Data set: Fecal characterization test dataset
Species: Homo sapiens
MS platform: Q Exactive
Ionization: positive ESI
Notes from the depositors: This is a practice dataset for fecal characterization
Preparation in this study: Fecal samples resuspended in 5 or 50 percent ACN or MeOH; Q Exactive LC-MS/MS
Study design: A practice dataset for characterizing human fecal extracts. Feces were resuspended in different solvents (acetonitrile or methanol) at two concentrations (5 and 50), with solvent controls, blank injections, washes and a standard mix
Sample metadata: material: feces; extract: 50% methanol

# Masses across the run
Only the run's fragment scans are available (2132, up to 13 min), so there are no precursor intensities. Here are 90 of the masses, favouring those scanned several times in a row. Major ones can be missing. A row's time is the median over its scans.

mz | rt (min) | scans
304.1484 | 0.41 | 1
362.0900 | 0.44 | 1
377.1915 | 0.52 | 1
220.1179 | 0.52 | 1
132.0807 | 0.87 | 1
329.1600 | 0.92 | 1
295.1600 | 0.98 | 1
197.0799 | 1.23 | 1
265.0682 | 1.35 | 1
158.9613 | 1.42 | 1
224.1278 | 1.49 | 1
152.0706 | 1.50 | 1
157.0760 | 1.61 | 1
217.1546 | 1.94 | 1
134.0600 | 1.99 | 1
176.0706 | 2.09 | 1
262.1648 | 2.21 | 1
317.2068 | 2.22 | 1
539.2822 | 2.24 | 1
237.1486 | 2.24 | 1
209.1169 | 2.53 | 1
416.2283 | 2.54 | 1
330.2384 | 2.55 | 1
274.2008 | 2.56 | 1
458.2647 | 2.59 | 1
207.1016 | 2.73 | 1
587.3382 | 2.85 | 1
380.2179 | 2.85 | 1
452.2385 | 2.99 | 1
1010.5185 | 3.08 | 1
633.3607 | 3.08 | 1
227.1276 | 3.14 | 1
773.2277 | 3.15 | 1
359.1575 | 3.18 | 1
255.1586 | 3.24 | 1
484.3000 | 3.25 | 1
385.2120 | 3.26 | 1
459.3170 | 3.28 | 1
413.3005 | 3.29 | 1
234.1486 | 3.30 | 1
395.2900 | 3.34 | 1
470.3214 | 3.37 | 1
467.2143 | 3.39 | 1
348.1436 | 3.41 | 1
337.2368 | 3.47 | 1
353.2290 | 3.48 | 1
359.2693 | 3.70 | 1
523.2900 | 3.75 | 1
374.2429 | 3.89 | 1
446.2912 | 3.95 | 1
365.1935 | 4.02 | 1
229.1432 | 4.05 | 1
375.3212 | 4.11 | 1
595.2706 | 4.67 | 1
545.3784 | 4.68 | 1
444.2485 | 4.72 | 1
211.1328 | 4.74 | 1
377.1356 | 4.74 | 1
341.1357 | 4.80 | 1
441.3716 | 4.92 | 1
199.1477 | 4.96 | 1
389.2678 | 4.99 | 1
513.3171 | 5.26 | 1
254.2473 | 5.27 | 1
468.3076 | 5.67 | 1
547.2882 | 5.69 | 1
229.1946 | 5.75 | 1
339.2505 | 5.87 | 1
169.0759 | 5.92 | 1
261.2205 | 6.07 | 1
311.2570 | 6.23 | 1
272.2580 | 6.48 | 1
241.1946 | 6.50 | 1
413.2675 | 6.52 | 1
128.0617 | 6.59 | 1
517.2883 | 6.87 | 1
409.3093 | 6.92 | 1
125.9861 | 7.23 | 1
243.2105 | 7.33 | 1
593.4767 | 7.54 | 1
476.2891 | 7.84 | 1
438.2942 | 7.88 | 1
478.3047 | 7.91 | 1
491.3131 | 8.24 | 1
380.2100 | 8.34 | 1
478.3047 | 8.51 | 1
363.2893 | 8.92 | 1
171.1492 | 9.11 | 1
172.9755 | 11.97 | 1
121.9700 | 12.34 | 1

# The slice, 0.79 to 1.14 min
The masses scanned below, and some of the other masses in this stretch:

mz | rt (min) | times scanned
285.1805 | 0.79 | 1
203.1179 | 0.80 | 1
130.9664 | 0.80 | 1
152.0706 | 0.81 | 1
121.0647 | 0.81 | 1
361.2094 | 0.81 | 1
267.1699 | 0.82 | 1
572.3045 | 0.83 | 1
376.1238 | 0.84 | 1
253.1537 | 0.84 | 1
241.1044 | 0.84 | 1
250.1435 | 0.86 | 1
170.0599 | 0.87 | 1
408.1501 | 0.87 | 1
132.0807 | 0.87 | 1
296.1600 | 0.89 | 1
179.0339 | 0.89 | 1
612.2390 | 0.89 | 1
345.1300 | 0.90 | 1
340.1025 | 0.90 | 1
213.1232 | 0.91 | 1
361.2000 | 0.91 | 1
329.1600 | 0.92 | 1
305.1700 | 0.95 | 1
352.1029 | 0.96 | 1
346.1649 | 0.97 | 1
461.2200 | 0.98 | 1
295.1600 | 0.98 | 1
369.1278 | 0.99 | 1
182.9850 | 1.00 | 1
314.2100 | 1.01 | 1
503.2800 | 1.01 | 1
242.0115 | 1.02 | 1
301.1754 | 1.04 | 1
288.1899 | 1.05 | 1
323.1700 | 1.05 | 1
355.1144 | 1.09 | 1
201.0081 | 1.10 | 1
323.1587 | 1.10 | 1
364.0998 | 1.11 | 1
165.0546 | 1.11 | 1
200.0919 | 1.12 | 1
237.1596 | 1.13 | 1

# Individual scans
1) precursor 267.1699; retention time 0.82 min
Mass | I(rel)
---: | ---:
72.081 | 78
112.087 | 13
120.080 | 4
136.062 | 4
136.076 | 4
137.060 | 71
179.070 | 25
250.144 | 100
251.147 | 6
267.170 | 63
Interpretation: Likely COc1cc(CCC(=O)NCCCCN)ccc1O (C14H22N2O3, [M+H]+). Likely class: Phenols.
Candidates for C14H22N2O3 [M+H]+, with the chance of each:
COc1cc(CCC(=O)NCCCCN)ccc1O, p=0.76
none of these, p=0.24
Annotated peaks:
72.081 C4H10N+ (piece *CCCCN)
120.080 C8H10N+
136.076 C8H10NO+
137.060 C8H9O2+ (piece *Cc1ccc(O)c(OC)c1)
179.070 C10H11O3+ (piece *C(=O)CCc1ccc(O)c(OC)c1)
250.144 C14H20NO3+
267.170 precursor

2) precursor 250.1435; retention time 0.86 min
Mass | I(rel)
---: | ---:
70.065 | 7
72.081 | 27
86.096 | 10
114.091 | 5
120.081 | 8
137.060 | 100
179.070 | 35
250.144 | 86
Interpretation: Elutes with scan 1, and the two masses fit one molecule, C14H22N2O3, as [M+H]+ there and [M+H-NH3]+ here. The ion is then C14H20NO3+.
Annotated peaks:
70.065 C4H8N+
72.081 C4H10N+
86.096 C5H12N+
114.091 C6H12NO+
120.081 C8H10N+
137.060 C8H9O2+
179.070 C10H11O3+
250.144 precursor

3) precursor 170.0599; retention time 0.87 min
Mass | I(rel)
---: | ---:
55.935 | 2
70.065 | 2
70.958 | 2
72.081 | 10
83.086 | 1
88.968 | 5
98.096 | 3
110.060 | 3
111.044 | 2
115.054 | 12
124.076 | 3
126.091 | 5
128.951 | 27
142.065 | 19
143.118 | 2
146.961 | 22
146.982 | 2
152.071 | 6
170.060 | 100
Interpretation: Composition C11H8NO+; not identified further.

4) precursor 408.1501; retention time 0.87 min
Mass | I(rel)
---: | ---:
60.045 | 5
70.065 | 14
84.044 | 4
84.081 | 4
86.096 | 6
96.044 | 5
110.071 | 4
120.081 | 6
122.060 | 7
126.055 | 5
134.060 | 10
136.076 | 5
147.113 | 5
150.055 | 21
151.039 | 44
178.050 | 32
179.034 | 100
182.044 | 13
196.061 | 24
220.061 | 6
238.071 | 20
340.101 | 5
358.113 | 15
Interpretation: Ion C16H26NO11+, likely [M+H]+ of C16H25NO11; structure open. Likely class: Organooxygen compounds.
Candidates for C16H25NO11 [M+H]+, with the chance of each:
COC1(C(=O)O)CC(O)C(NC(C)=O)C(C(OC(C)=O)C(O)COC(C)=O)O1 (in silico), p=0.08
COC1(C(=O)O)CC(OC(C)=O)C(NC(C)=O)C(C(O)C(O)COC(C)=O)O1, p=0.04
none of these, p=0.88
Annotated peaks:
60.045 C2H6NO+
70.065 C4H8N+
84.044 C4H6NO+
84.081 C5H10N+
86.096 C5H12N+
96.044 C5H6NO+
120.081 C8H10N+
122.060 C7H8NO+
126.055 C6H8NO2+
134.060 C8H8NO+
136.076 C8H10NO+
150.055 C8H8NO2+
151.039 C8H7O3+
178.050 C9H8NO3+
179.034 C9H7O4+
182.044 C8H8NO4+
196.061 C9H10NO4+
220.061 C11H10NO4+
358.113 C15H20NO9+

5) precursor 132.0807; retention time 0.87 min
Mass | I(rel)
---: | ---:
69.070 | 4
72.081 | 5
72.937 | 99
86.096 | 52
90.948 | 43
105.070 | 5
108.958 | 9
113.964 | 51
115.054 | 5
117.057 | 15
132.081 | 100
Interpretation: Best ion formula, uncertain: C9H10N+. Much of the strong signal is not assigned to this ion.

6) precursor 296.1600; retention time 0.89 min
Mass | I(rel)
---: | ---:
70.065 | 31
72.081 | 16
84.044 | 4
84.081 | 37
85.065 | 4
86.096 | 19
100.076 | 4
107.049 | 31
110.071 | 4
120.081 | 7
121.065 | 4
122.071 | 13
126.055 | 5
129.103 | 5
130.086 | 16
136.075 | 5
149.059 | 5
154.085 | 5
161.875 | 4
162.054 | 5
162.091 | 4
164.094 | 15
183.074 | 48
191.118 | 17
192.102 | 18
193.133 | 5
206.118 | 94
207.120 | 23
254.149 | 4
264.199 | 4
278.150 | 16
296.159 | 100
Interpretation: Best ion formula, uncertain: C14H22N3O4+. The call may need more than this one scan.
Annotated peaks:
70.065 C4H8N+
72.081 C4H10N+
84.044 C4H6NO+
84.081 C5H10N+
85.065 C5H9O+
86.096 C5H12N+
100.076 C5H10NO+
107.049 C7H7O+
110.071 C5H8N3+
120.081 C8H10N+
121.065 C8H9O+
122.071 C6H8N3+
126.055 C6H8NO2+
129.103 C6H13N2O+
130.086 C6H12NO2+
136.075 C8H10NO+
149.059 C9H9O2+
162.054 C9H8NO2+
162.091 C10H12NO+
164.094 C9H12N2O+•
191.118 C11H15N2O+
192.102 C11H14NO2+
193.133 C11H17N2O+
206.118 C12H16NO2+
254.149 C12H20N3O3+
278.150 C14H20N3O3+
296.159 precursor

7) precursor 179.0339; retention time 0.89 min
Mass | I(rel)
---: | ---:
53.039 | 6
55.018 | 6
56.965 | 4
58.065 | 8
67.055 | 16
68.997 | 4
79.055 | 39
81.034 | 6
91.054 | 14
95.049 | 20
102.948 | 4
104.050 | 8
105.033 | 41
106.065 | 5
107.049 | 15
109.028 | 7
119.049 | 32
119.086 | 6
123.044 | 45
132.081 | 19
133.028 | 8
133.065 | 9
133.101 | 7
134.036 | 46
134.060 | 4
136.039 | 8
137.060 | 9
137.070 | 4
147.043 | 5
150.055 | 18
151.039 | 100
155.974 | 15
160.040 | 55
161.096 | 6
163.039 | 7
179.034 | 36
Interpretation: Ion C9H7O4+, likely [M+H]+ of C9H6O4; structure open.
Annotated peaks:
55.018 C3H3O+
68.997 C3HO2+
79.055 C6H7+
81.034 C5H5O+
91.054 C7H7+
95.049 C6H7O+
105.033 C7H5O+
107.049 C7H7O+
109.028 C6H5O2+
123.044 C7H7O2+
133.028 C8H5O2+
134.036 C8H6O2+•
151.039 C8H7O3+
179.034 precursor

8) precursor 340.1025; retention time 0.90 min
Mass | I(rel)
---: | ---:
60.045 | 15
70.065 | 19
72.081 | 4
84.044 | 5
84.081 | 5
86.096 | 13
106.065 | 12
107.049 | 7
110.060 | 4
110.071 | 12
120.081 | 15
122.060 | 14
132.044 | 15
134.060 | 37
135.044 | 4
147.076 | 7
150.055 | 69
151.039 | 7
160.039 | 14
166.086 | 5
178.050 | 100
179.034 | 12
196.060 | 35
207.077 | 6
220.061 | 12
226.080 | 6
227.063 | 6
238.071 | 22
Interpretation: Composition C15H18NO8+; not identified further.
Annotated peaks:
60.045 C2H6NO+
70.065 C4H8N+
72.081 C4H10N+
84.044 C4H6NO+
84.081 C5H10N+
86.096 C5H12N+
106.065 C7H8N+
107.049 C7H7O+
110.060 C6H8NO+
120.081 C8H10N+
122.060 C7H8NO+
132.044 C8H6NO+
134.060 C8H8NO+
135.044 C8H7O2+
150.055 C8H8NO2+
151.039 C8H7O3+
160.039 C9H6NO2+
166.086 C9H12NO2+
178.050 C9H8NO3+
179.034 C9H7O4+
196.060 C9H10NO4+
220.061 C11H10NO4+
238.071 C11H12NO5+

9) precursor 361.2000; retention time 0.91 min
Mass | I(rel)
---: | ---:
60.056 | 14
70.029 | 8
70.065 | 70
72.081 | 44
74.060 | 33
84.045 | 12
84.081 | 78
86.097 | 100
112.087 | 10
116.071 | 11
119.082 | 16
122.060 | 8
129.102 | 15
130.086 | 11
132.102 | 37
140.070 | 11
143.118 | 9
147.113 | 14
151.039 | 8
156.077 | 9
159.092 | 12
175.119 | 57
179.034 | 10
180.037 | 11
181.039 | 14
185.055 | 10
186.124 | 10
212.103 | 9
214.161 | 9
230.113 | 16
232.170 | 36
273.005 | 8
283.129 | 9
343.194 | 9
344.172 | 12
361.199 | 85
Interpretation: Small ions: 159.092 C10H11N2+, 147.113 C6H15N2O2+, 143.118 C7H15N2O+, 130.086 C6H12NO2+, 129.102 C6H13N2O+, 122.060 C7H8NO+, 119.082 C4H11N2O2+, 116.071 C5H10NO2+, 112.087 C5H10N3+, 86.097 C5H12N+, 84.081 C5H10N+, 84.045 C4H6NO+, 74.060 C3H8NO+, 72.081 C4H10N+, 70.065 C4H8N+, 70.029 C3H4NO+. Commonly read as 86.097 (leucine or isoleucine immonium), 84.081 (lysine or pipecolate immonium), 70.065 (proline immonium), though other structures fit. Formula: undetermined. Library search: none.

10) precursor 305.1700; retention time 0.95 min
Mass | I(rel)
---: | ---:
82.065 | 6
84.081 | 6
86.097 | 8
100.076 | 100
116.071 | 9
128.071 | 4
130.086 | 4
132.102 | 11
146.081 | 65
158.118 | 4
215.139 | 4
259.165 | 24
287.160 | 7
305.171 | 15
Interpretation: Ion C13H25N2O6+, likely [M+H]+ of C13H24N2O6; structure open. Likely class: Carboxylic acids and derivatives.
Candidates for C13H24N2O6 [M+H]+, with the chance of each:
CCC(C)C(NC(=O)C(NC(C)C(=O)O)C(C)O)C(=O)O (in silico), p=0.05
CCC(C)C(NC(=O)C(C)NC(C(=O)O)C(C)O)C(=O)O (in silico), p=0.05
none of these, p=0.90
Annotated peaks:
82.065 C5H8N+
84.081 C5H10N+
86.097 C5H12N+
100.076 C5H10NO+
116.071 C5H10NO2+
128.071 C6H10NO2+
130.086 C6H12NO2+
132.102 C6H14NO2+
146.081 C6H12NO3+
158.118 C8H16NO2+
215.139 C10H19N2O3+
259.165 C12H23N2O4+
287.160 C13H23N2O5+
305.171 precursor

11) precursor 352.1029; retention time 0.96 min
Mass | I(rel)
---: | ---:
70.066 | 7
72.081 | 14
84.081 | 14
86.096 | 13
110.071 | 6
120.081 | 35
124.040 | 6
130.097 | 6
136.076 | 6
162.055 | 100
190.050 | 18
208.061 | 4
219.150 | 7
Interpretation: Composition C16H18NO8+; not identified further.
Annotated peaks:
70.066 C4H8N+
72.081 C4H10N+
84.081 C5H10N+
86.096 C5H12N+
120.081 C8H10N+
124.040 C6H6NO2+
136.076 C8H10NO+
162.055 C9H8NO2+
190.050 C10H8NO3+
208.061 C10H10NO4+

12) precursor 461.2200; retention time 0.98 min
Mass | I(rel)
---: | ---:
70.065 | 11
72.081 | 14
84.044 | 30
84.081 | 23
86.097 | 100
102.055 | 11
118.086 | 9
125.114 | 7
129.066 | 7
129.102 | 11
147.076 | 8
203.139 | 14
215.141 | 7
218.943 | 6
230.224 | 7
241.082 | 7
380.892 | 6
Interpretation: Small ions: 147.076 C5H11N2O3+, 129.102 C6H13N2O+, 129.066 C5H9N2O2+, 118.086 C5H12NO2+, 102.055 C4H8NO2+, 86.097 C5H12N+, 84.081 C5H10N+, 84.044 C4H6NO+, 72.081 C4H10N+, 70.065 C4H8N+. Commonly read as 86.097 (leucine or isoleucine immonium), 84.081 (lysine or pipecolate immonium), 84.044 (glutamate or glutamine fragment), though other structures fit. Formula: undetermined. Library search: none.

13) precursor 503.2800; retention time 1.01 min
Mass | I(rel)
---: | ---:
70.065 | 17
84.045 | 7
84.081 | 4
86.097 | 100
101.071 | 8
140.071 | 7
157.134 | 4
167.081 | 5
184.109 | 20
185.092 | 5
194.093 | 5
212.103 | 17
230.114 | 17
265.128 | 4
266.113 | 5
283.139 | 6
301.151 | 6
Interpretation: Ion C21H39N6O8+, likely [M+H]+ of C21H38N6O8; structure open. This scan alone may not settle the call.
Annotated peaks:
70.065 C4H8N+
84.045 C4H6NO+
84.081 C5H10N+
86.097 C5H12N+
101.071 C4H9N2O+
140.071 C7H10NO2+
157.134 C8H17N2O+
167.081 C8H11N2O2+
184.109 C8H14N3O2+
185.092 C8H13N2O3+
194.093 C9H12N3O2+
212.103 C9H14N3O3+
230.114 C9H16N3O4+
266.113 C12H16N3O4+
301.151 C12H21N4O5+

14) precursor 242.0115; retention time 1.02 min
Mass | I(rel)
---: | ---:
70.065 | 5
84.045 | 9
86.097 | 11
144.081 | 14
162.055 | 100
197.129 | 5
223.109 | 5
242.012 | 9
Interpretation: Neutral losses: SO3 to 162.055. Small ions: 84.045 C4H6NO+. Ranked ion formulas (unconfirmed): C9H8NO5S+, score 0.68. Top candidate: [M+H]+ of C9H7NO5S. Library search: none.

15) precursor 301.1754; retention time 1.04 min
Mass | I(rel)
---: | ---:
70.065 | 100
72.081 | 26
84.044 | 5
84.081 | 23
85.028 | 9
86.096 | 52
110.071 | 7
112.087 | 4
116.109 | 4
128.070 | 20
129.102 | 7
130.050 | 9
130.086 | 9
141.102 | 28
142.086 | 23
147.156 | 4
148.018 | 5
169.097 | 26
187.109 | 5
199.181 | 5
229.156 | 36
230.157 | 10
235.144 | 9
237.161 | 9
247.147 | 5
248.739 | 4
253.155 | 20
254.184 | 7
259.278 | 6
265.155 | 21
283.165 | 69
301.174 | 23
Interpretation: Ion C14H25N2O5+, likely [M+H]+ of C14H24N2O5; structure open.
Annotated peaks:
70.065 C4H8N+
72.081 C4H10N+
84.044 C4H6NO+
84.081 C5H10N+
85.028 C4H5O2+
86.096 C5H12N+
128.070 C6H10NO2+
129.102 C6H13N2O+
130.050 C5H8NO3+
130.086 C6H12NO2+
141.102 C7H13N2O+
142.086 C7H12NO2+
169.097 C8H13N2O2+
229.156 C11H21N2O3+
235.144 C13H19N2O2+
253.155 C13H21N2O3+
265.155 C14H21N2O3+
283.165 C14H23N2O4+
301.174 precursor

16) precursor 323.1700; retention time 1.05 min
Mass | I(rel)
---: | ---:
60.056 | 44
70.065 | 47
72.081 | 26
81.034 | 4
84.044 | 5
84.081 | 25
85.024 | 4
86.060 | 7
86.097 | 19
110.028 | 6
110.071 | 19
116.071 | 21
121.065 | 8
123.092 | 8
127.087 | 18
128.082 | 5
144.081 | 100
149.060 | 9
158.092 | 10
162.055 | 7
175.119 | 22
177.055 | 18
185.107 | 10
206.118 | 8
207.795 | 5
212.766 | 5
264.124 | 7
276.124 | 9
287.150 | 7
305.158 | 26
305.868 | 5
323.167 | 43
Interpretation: Ranked ion formulas (unconfirmed): C15H23N4O4+, score 0.73. Top candidate: [M+H]+ of C15H22N4O4. Assuming C15H23N4O4+: fragments: 287.150 C15H19N4O2+, 264.124 C14H18NO4+, 206.118 C12H16NO2+, 185.107 C12H13N2+, 177.055 C10H9O3+, 175.119 C6H15N4O2+, 162.055 C9H8NO2+, 158.092 C6H12N3O2+, 149.060 C9H9O2+, 144.081 C10H10N+, 128.082 C5H10N3O+, 127.087 C6H11N2O+, 123.092 C7H11N2+, 121.065 C8H9O+, 116.071 C5H10NO2+, 110.071 C5H8N3+, 86.097 C5H12N+, 86.060 C4H8NO+, 84.081 C5H10N+, 84.044 C4H6NO+, 81.034 C5H5O+, 72.081 C4H10N+, 70.065 C4H8N+. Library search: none.

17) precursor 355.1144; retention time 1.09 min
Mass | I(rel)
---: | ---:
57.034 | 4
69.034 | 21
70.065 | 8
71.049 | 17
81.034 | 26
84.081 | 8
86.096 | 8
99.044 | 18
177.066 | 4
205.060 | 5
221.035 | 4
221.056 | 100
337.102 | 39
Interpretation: Ion C15H19N2O8+, likely [M+H]+ of C15H18N2O8; structure open.
Annotated peaks:
57.034 C3H5O+
69.034 C4H5O+
70.065 C4H8N+
71.049 C4H7O+
81.034 C5H5O+
84.081 C5H10N+
86.096 C5H12N+
99.044 C5H7O2+
177.066 C9H9N2O2+
205.060 C10H9N2O3+
221.056 C10H9N2O4+
337.102 C15H17N2O7+

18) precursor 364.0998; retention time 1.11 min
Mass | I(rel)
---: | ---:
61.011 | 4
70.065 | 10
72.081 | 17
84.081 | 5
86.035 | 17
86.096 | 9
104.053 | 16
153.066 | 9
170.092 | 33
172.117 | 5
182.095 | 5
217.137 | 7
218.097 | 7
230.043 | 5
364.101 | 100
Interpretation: Small ions: 170.092 C7H12N3O2+, 153.066 C7H9N2O2+, 86.096 C5H12N+, 84.081 C5H10N+, 72.081 C4H10N+, 70.065 C4H8N+. Commonly read as 86.096 (leucine or isoleucine immonium), 70.065 (proline immonium), though other structures fit. Formula: undetermined. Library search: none.

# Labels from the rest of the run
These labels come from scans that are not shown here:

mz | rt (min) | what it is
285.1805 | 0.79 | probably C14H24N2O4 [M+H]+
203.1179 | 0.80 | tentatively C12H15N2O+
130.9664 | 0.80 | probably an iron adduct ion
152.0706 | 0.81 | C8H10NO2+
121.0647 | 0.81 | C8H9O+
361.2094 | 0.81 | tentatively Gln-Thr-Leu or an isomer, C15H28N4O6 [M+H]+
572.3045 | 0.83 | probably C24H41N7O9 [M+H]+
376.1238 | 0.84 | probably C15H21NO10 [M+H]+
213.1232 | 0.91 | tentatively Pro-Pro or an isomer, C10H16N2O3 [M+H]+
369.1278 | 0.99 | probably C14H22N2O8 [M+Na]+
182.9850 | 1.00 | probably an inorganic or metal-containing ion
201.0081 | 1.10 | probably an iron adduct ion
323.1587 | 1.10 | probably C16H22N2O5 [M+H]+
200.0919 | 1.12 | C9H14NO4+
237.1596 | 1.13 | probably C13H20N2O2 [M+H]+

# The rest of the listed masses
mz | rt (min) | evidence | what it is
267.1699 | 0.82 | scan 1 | likely COc1cc(CCC(=O)NCCCCN)ccc1O, C14H22N2O3 [M+H]+
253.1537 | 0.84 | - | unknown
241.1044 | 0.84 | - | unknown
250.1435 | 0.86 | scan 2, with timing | probably [M+H-NH3]+ of the molecule that gives 267.1699 (likely COc1cc(CCC(=O)NCCCCN)ccc1O)
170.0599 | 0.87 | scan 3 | probably C11H8NO+
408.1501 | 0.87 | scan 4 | probably C16H25NO11 [M+H]+
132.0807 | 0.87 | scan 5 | tentatively C9H10N+ (the spectrum may be mixed)
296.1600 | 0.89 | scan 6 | tentatively C14H22N3O4+
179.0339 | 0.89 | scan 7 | probably C9H6O4 [M+H]+
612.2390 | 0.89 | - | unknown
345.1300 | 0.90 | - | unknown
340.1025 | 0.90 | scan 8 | C15H18NO8+
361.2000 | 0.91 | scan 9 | unknown
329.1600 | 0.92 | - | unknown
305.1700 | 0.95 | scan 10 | probably C13H24N2O6 [M+H]+
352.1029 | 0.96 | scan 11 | C16H18NO8+
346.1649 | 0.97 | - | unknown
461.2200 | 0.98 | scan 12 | unknown
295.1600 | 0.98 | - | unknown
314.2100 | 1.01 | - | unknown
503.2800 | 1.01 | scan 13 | probably C21H38N6O8 [M+H]+
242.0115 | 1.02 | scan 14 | unknown
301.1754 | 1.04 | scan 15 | probably C14H24N2O5 [M+H]+
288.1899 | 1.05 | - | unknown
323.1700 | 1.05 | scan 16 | unknown
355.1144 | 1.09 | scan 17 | probably C15H18N2O8 [M+H]+
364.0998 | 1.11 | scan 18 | unknown
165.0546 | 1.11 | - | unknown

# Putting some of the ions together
- At 0.82 min, 2 masses probably come from one molecule, likely COc1cc(CCC(=O)NCCCCN)ccc1O (C14H22N2O3): 267.1699 [M+H]+ and 250.1435 [M+H-NH3]+.